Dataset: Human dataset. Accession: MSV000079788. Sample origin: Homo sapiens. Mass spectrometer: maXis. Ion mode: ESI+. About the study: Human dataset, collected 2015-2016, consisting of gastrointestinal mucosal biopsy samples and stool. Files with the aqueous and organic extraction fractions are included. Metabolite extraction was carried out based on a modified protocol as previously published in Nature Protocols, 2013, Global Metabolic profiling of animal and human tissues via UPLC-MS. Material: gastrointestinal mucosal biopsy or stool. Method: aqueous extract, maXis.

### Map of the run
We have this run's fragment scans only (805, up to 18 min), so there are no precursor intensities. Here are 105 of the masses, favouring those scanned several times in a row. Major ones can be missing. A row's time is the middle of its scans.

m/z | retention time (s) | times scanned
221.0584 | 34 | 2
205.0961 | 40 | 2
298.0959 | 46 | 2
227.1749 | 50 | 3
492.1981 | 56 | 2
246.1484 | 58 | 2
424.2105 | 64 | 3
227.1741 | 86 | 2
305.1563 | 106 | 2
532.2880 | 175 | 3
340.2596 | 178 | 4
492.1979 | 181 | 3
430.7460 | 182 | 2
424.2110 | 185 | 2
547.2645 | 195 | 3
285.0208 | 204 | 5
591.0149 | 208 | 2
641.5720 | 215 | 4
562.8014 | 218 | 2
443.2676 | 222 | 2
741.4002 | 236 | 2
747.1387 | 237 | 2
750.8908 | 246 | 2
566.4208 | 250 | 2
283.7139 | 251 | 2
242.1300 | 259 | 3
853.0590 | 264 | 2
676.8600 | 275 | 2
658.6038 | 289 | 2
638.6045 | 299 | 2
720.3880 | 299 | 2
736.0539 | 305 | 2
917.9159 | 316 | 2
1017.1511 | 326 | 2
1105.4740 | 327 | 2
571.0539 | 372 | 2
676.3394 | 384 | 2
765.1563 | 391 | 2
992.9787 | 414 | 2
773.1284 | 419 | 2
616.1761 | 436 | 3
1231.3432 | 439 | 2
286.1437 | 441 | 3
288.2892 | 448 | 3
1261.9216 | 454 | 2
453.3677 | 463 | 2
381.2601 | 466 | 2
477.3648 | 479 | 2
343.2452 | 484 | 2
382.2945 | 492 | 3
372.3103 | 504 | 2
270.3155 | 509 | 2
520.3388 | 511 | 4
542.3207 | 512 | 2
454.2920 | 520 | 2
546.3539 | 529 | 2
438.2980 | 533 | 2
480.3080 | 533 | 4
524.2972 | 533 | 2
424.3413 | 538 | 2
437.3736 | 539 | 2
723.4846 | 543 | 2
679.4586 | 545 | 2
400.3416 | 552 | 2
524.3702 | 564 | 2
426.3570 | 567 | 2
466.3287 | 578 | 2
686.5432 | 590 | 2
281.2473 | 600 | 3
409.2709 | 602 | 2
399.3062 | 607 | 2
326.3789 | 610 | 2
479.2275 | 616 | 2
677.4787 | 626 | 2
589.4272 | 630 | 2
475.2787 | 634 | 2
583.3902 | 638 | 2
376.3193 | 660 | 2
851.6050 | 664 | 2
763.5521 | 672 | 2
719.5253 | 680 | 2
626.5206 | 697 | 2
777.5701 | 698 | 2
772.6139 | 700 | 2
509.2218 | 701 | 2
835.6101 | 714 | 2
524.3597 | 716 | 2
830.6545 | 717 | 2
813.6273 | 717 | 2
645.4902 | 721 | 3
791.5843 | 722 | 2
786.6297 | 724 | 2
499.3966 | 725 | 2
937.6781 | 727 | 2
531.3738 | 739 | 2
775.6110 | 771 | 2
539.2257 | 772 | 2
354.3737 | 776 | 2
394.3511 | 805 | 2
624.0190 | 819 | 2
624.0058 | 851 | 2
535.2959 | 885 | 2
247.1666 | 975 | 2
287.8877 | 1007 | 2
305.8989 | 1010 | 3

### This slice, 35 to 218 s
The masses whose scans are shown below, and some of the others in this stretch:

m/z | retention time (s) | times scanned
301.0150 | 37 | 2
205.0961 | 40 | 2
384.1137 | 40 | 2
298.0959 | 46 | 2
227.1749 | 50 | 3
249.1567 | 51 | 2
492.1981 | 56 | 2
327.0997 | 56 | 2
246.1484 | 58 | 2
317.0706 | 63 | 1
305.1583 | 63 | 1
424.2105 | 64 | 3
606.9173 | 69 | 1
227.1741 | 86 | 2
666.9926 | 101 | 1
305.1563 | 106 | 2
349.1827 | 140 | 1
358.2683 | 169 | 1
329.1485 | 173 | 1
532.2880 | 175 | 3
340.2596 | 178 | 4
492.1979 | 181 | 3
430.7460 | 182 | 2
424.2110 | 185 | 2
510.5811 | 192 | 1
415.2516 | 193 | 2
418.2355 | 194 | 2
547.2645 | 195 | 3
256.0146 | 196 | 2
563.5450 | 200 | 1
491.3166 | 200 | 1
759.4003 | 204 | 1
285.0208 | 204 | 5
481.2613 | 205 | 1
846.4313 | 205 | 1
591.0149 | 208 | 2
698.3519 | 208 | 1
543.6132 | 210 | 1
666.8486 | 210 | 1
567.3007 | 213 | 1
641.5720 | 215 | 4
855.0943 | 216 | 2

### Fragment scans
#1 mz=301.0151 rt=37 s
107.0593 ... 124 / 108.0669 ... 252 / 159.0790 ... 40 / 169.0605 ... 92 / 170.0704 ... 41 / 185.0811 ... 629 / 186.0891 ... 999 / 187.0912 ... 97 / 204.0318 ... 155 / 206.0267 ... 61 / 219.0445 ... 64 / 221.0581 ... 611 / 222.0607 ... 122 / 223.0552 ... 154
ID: Tentative formulas, best first: C10H10ClN4O3S+ 0.21. Precursor loses SO3 to 221.0581.

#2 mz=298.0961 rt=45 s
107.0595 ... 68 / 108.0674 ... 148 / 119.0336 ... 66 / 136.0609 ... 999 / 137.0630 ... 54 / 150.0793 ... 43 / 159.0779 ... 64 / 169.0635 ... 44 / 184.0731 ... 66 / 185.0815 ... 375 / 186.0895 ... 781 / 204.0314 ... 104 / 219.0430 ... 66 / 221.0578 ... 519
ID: Tentative composition C11H16N5O3S+. This scan alone may not settle the call. Estimated probability 0.73.

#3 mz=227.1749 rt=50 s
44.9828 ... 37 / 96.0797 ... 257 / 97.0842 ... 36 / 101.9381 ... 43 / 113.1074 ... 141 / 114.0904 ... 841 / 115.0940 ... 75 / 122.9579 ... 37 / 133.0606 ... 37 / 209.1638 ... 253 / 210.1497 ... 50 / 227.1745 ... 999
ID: Tentative composition C12H23N2O2+. This scan alone may not settle the call. Estimated probability 0.78.

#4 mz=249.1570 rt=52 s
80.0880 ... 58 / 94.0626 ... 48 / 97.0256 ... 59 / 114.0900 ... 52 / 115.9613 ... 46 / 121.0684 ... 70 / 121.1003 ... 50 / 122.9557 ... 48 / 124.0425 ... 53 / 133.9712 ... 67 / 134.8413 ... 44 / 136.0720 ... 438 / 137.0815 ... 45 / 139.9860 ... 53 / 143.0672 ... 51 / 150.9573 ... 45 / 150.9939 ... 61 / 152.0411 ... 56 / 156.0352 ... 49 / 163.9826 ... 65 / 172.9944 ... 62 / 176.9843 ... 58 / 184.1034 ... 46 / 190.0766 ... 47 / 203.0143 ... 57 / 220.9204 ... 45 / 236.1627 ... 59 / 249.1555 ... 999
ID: The ion is C12H22N2NaO2+. Another ion of the same compound would help confirm this.

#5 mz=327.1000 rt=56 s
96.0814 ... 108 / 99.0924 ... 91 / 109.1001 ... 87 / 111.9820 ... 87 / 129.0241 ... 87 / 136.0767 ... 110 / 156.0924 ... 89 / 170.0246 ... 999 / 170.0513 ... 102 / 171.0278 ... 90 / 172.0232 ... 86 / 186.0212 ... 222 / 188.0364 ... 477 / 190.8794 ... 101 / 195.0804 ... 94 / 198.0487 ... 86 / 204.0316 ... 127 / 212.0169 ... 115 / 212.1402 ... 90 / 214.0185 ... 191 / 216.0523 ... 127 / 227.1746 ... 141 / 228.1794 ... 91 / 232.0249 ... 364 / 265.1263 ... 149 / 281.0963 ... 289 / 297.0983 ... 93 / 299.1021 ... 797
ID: Tentative formulas, best first: C14H19N2O5S+ 0.69. Top candidate: [M+H]+ of C14H18N2O5S. Assuming C14H19N2O5S+: peaks explained: 299.1021 C13H19N2O4S+, 232.0249 C8H10NO5S+, 188.0364 C7H10NO3S+.

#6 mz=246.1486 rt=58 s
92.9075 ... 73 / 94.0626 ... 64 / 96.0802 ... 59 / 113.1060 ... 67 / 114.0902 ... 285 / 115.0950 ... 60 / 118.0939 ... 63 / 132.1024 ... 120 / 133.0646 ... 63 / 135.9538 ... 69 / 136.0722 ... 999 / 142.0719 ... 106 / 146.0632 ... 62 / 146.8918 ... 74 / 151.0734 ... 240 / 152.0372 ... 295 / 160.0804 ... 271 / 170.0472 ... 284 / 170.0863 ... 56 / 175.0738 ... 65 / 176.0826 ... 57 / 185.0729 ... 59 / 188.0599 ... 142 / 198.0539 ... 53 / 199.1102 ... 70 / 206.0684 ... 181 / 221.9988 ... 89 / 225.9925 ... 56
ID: Fragments with one fitting formula: 132.1024 C6H14NO2+, 113.1060 C6H13N2+, 96.0802 C6H10N+.

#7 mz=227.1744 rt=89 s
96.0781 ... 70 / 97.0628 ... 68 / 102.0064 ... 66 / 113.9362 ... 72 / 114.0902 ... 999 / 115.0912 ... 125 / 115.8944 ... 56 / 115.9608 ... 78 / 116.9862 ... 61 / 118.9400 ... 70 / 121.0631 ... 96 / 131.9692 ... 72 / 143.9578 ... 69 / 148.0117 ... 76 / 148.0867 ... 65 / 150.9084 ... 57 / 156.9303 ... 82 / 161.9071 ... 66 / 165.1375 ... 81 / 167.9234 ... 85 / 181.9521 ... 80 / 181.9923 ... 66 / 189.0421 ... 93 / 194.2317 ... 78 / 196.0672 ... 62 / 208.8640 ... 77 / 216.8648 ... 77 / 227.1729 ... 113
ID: Tentative composition C12H23N2O2+. Estimated probability 0.56.

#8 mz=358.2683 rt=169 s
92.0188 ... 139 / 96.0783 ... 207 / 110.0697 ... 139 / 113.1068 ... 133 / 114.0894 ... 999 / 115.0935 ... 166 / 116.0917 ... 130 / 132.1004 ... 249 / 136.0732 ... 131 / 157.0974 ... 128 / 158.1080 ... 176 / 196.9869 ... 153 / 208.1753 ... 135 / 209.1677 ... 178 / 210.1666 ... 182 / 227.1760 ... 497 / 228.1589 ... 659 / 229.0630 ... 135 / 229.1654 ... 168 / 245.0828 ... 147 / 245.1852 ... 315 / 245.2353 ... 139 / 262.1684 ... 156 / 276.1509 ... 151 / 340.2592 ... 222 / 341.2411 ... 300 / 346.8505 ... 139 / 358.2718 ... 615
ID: Fragments: 228.1589 C12H22NO3+, 114.0894 C6H12NO+. Tentative composition C18H36N3O4+. Estimated probability 0.63.
Possible structures for C18H35N3O4 [M+H]+ (probability):
  6-[6-(6-aminohexanoylamino)hexanoylamino]hexanoic acid, NCCCCCC(=O)NCCCCCC(=O)NCCCCCC(=O)O (0.40)
  not listed (0.60)

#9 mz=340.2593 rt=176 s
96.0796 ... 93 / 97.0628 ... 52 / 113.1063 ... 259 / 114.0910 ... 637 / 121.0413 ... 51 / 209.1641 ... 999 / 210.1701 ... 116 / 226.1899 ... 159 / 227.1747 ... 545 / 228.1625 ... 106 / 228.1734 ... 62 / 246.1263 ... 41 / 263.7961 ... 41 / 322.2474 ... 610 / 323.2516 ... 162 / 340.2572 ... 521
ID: Assigned ions: 322.2474 C18H32N3O2+, 209.1641 C12H21N2O+, 114.0910 C6H12NO+. Ion C18H34N3O3+, likely [M+H]+ of C18H33N3O3; structure open. Estimated probability 0.88. Likely class: Lactams.
Possible structures for C18H33N3O3 [M+H]+ (probability):
  O=C1CCCCCNC(=O)CCCCCNC(=O)CCCCCN1 (0.56)
  not listed (0.44)

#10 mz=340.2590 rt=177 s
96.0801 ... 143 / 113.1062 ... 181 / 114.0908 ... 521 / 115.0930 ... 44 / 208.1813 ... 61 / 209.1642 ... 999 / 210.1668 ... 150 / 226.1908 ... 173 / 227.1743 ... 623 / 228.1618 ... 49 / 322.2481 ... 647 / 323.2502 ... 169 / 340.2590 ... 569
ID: Assigned ions: 322.2481 C18H32N3O2+, 227.1743 C12H23N2O2+, 226.1908 C12H24N3O+, 209.1642 C12H21N2O+, 114.0908 C6H12NO+, 113.1062 C6H13N2+. Ion C18H34N3O3+, likely [M+H]+ of C18H33N3O3; structure open. Estimated probability 0.91. Likely class: Lactams.
Possible structures for C18H33N3O3 [M+H]+ (probability):
  O=C1CCCCCNC(=O)CCCCCNC(=O)CCCCCN1 (0.57)
  not listed (0.43)

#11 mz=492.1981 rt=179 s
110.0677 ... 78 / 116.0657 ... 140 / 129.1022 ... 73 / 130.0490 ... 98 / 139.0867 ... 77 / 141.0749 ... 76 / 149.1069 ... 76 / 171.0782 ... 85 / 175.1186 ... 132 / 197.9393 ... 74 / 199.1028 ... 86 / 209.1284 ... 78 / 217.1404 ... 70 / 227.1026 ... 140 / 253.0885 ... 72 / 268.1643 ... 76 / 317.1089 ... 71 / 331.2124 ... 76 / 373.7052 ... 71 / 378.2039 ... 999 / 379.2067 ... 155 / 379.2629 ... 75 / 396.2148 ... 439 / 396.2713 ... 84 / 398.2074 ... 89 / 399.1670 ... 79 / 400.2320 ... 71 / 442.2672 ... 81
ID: Fragments with one fitting formula: 139.0867 C7H11N2O+, 130.0490 C5H8NO3+.

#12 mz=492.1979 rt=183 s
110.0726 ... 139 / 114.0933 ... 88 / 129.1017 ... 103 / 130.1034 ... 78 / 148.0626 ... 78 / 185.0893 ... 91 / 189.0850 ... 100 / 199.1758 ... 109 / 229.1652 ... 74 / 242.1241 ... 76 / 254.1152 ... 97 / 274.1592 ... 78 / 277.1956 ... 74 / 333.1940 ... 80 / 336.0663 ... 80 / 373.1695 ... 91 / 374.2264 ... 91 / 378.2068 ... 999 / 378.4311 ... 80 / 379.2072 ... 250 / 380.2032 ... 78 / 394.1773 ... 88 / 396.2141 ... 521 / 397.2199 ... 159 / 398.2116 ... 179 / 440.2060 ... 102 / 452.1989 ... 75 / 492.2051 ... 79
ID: Tentative composition C26H31NNaO7+. Another ion of the same compound would help confirm this. Estimated probability 0.78.

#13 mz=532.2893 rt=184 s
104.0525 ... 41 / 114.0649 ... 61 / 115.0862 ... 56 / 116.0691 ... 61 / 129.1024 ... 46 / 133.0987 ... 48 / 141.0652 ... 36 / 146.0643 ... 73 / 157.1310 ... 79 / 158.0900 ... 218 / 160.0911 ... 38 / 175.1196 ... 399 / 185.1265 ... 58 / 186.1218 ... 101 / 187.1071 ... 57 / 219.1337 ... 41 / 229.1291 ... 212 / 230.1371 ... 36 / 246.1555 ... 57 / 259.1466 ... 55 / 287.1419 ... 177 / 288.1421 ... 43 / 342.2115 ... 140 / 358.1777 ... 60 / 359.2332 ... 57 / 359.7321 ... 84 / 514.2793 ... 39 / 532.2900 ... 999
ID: Assigned product ions: 342.2115 C15H28N5O4+, 229.1291 C9H17N4O3+, 186.1218 C8H16N3O2+. Tentative composition C22H42N7O6S+. Estimated probability 0.66.

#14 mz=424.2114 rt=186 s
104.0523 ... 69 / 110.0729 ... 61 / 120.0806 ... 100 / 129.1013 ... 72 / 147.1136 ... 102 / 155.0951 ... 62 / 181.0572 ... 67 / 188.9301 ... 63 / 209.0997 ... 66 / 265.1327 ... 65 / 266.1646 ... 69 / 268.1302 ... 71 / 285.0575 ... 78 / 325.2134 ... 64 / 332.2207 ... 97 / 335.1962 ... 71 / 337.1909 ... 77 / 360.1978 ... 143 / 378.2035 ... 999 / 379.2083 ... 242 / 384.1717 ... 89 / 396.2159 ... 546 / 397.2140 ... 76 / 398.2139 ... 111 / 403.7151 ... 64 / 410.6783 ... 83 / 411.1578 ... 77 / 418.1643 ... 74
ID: Assigned ions: 396.2159 C24H30NO4+, 378.2035 C24H28NO3+, 335.1962 C23H27O2+, 120.0806 C8H10N+. Tentative composition C25H30NO5+. Estimated probability 0.89.

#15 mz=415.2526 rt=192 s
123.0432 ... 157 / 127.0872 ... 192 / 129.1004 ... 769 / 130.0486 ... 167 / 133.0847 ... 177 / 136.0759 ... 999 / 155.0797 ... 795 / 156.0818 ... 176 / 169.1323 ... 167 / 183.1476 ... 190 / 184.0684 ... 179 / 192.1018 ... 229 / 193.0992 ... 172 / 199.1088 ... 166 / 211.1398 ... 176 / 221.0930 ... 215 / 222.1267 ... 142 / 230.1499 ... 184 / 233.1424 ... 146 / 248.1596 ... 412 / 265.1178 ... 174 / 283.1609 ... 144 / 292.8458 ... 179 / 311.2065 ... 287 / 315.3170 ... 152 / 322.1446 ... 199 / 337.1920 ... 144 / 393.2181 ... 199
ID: Fragments with one fitting formula: 136.0759 C8H10NO+, 127.0872 C6H11N2O+.

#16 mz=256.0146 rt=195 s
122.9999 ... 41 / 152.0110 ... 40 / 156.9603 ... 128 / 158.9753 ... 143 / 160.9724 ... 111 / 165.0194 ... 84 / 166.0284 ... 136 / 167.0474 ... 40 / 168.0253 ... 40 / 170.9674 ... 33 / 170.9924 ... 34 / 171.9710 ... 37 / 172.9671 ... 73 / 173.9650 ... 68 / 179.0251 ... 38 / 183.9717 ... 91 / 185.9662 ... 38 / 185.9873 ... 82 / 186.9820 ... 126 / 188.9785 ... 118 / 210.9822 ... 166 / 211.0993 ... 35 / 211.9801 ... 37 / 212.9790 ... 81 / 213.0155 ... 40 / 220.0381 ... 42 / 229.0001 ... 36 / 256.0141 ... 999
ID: [M+H]+ of C9H7Cl2N5. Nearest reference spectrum lamotrigine, Clc1c(Cl)cccc1-c1nnc(N)nc1N; the fit is partial, so an isomer is as likely. (Benzene and substituted derivatives)

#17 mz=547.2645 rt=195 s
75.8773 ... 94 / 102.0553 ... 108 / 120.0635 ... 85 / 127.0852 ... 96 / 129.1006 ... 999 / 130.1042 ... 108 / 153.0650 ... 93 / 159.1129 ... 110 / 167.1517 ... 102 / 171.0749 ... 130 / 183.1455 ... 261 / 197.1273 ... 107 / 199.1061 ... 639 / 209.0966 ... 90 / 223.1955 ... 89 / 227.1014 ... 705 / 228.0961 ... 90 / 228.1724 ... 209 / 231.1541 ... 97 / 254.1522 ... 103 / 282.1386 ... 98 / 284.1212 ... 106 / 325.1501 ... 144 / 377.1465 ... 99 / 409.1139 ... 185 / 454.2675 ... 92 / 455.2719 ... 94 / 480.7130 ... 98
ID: Fragments with one fitting formula: 102.0553 C4H8NO2+.

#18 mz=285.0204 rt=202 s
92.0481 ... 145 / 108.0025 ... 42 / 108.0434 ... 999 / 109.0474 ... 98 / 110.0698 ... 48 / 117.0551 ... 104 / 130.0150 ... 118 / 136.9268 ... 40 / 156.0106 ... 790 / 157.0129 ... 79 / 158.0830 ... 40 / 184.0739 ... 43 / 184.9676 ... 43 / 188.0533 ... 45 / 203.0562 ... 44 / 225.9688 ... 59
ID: Assigned product ions: 156.0106 C6H6NO2S+, 130.0150 C4H5ClN3+, 108.0434 C6H6NO+, 92.0481 C6H6N+. [M+H]+ of C10H9ClN4O2S, probably Sulfachloropyridazine, Nc1ccc(S(=O)(=O)Nc2ccc(Cl)nn2)cc1. Estimated probability 0.73. Likely class: Benzene and substituted derivatives.
Possible structures for C10H9ClN4O2S [M+H]+ (probability):
  Sulfachloropyridazine, Nc1ccc(S(=O)(=O)Nc2ccc(Cl)nn2)cc1 (0.73)
  Sulfaclozine, Nc1ccc(S(=O)(=O)Nc2cncc(Cl)n2)cc1 (0.04)
  not listed (0.23)

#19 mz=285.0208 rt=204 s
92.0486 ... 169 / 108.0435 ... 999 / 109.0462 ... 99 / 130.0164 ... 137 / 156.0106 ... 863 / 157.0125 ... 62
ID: Fragments: 156.0106 C6H6NO2S+, 130.0164 C4H5ClN3+, 108.0435 C6H6NO+, 92.0486 C6H6N+. [M+H]+ of C10H9ClN4O2S, probably Sulfachloropyridazine, Nc1ccc(S(=O)(=O)Nc2ccc(Cl)nn2)cc1. Estimated probability 0.78. Likely class: Benzene and substituted derivatives.
Possible structures for C10H9ClN4O2S [M+H]+ (probability):
  Sulfachloropyridazine, Nc1ccc(S(=O)(=O)Nc2ccc(Cl)nn2)cc1 (0.78)
  Sulfaclozine, Nc1ccc(S(=O)(=O)Nc2cncc(Cl)n2)cc1 (0.04)
  not listed (0.18)

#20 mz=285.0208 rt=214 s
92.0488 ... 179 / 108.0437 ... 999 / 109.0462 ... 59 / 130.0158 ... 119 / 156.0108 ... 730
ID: Assigned ions: 156.0108 C6H6NO2S+, 130.0158 C4H5ClN3+, 108.0437 C6H6NO+, 92.0488 C6H6N+. [M+H]+ of C10H9ClN4O2S, probably Sulfachloropyridazine, Nc1ccc(S(=O)(=O)Nc2ccc(Cl)nn2)cc1. Estimated probability 0.78. Likely class: Benzene and substituted derivatives.
Possible structures for C10H9ClN4O2S [M+H]+ (probability):
  Sulfachloropyridazine, Nc1ccc(S(=O)(=O)Nc2ccc(Cl)nn2)cc1 (0.78)
  Sulfaclozine, Nc1ccc(S(=O)(=O)Nc2cncc(Cl)n2)cc1 (0.04)
  not listed (0.18)

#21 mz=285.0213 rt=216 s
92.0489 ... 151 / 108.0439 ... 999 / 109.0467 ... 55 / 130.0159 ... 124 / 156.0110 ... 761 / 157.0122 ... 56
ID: Assigned product ions: 156.0110 C6H6NO2S+, 130.0159 C4H5ClN3+, 108.0439 C6H6NO+, 92.0489 C6H6N+. [M+H]+ of C10H9ClN4O2S, probably Sulfachloropyridazine, Nc1ccc(S(=O)(=O)Nc2ccc(Cl)nn2)cc1. Estimated probability 0.78. Likely class: Benzene and substituted derivatives.
Possible structures for C10H9ClN4O2S [M+H]+ (probability):
  Sulfachloropyridazine, Nc1ccc(S(=O)(=O)Nc2ccc(Cl)nn2)cc1 (0.78)
  Sulfaclozine, Nc1ccc(S(=O)(=O)Nc2cncc(Cl)n2)cc1 (0.04)
  not listed (0.18)

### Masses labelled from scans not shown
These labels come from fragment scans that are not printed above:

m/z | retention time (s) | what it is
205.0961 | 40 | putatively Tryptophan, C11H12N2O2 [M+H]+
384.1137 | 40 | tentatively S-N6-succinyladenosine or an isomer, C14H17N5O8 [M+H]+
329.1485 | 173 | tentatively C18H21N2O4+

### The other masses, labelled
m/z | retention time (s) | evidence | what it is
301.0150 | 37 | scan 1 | not assigned
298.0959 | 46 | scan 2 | tentatively C11H16N5O3S+
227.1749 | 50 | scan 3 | tentatively C12H23N2O2+
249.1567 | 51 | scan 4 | probably C12H22N2NaO2+
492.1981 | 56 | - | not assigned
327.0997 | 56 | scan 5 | not assigned
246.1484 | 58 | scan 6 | not assigned
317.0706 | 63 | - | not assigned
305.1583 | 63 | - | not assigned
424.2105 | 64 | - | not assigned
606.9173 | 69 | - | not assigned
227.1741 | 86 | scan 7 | tentatively C12H23N2O2+
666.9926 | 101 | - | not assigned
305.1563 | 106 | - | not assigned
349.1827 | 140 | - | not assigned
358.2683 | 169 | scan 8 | tentatively C18H36N3O4+
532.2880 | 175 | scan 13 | tentatively C22H42N7O6S+
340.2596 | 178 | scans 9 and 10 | probably C18H33N3O3 [M+H]+
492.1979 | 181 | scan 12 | tentatively C26H31NNaO7+
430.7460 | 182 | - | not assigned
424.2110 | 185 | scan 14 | tentatively C25H30NO5+
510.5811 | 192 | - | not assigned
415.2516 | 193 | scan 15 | not assigned
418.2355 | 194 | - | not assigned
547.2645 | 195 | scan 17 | not assigned
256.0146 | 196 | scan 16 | tentatively lamotrigine or an isomer, C9H7Cl2N5 [M+H]+
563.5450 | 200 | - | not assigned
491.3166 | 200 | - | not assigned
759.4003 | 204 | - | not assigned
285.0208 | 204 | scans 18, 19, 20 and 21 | likely Sulfachloropyridazine, C10H9ClN4O2S [M+H]+, often an added standard
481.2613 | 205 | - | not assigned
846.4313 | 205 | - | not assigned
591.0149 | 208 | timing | probably [2M+Na]+ of the molecule that gives 285.0208 (likely Sulfachloropyridazine), often an added standard
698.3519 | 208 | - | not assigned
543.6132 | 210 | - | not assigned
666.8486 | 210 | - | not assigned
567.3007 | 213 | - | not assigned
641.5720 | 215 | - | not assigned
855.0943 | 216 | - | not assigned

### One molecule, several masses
- At 204 s, 2 masses probably come from one molecule, likely Sulfachloropyridazine (C10H9ClN4O2S), often an added standard: 285.0208 [M+H]+ and 591.0149 [2M+Na]+.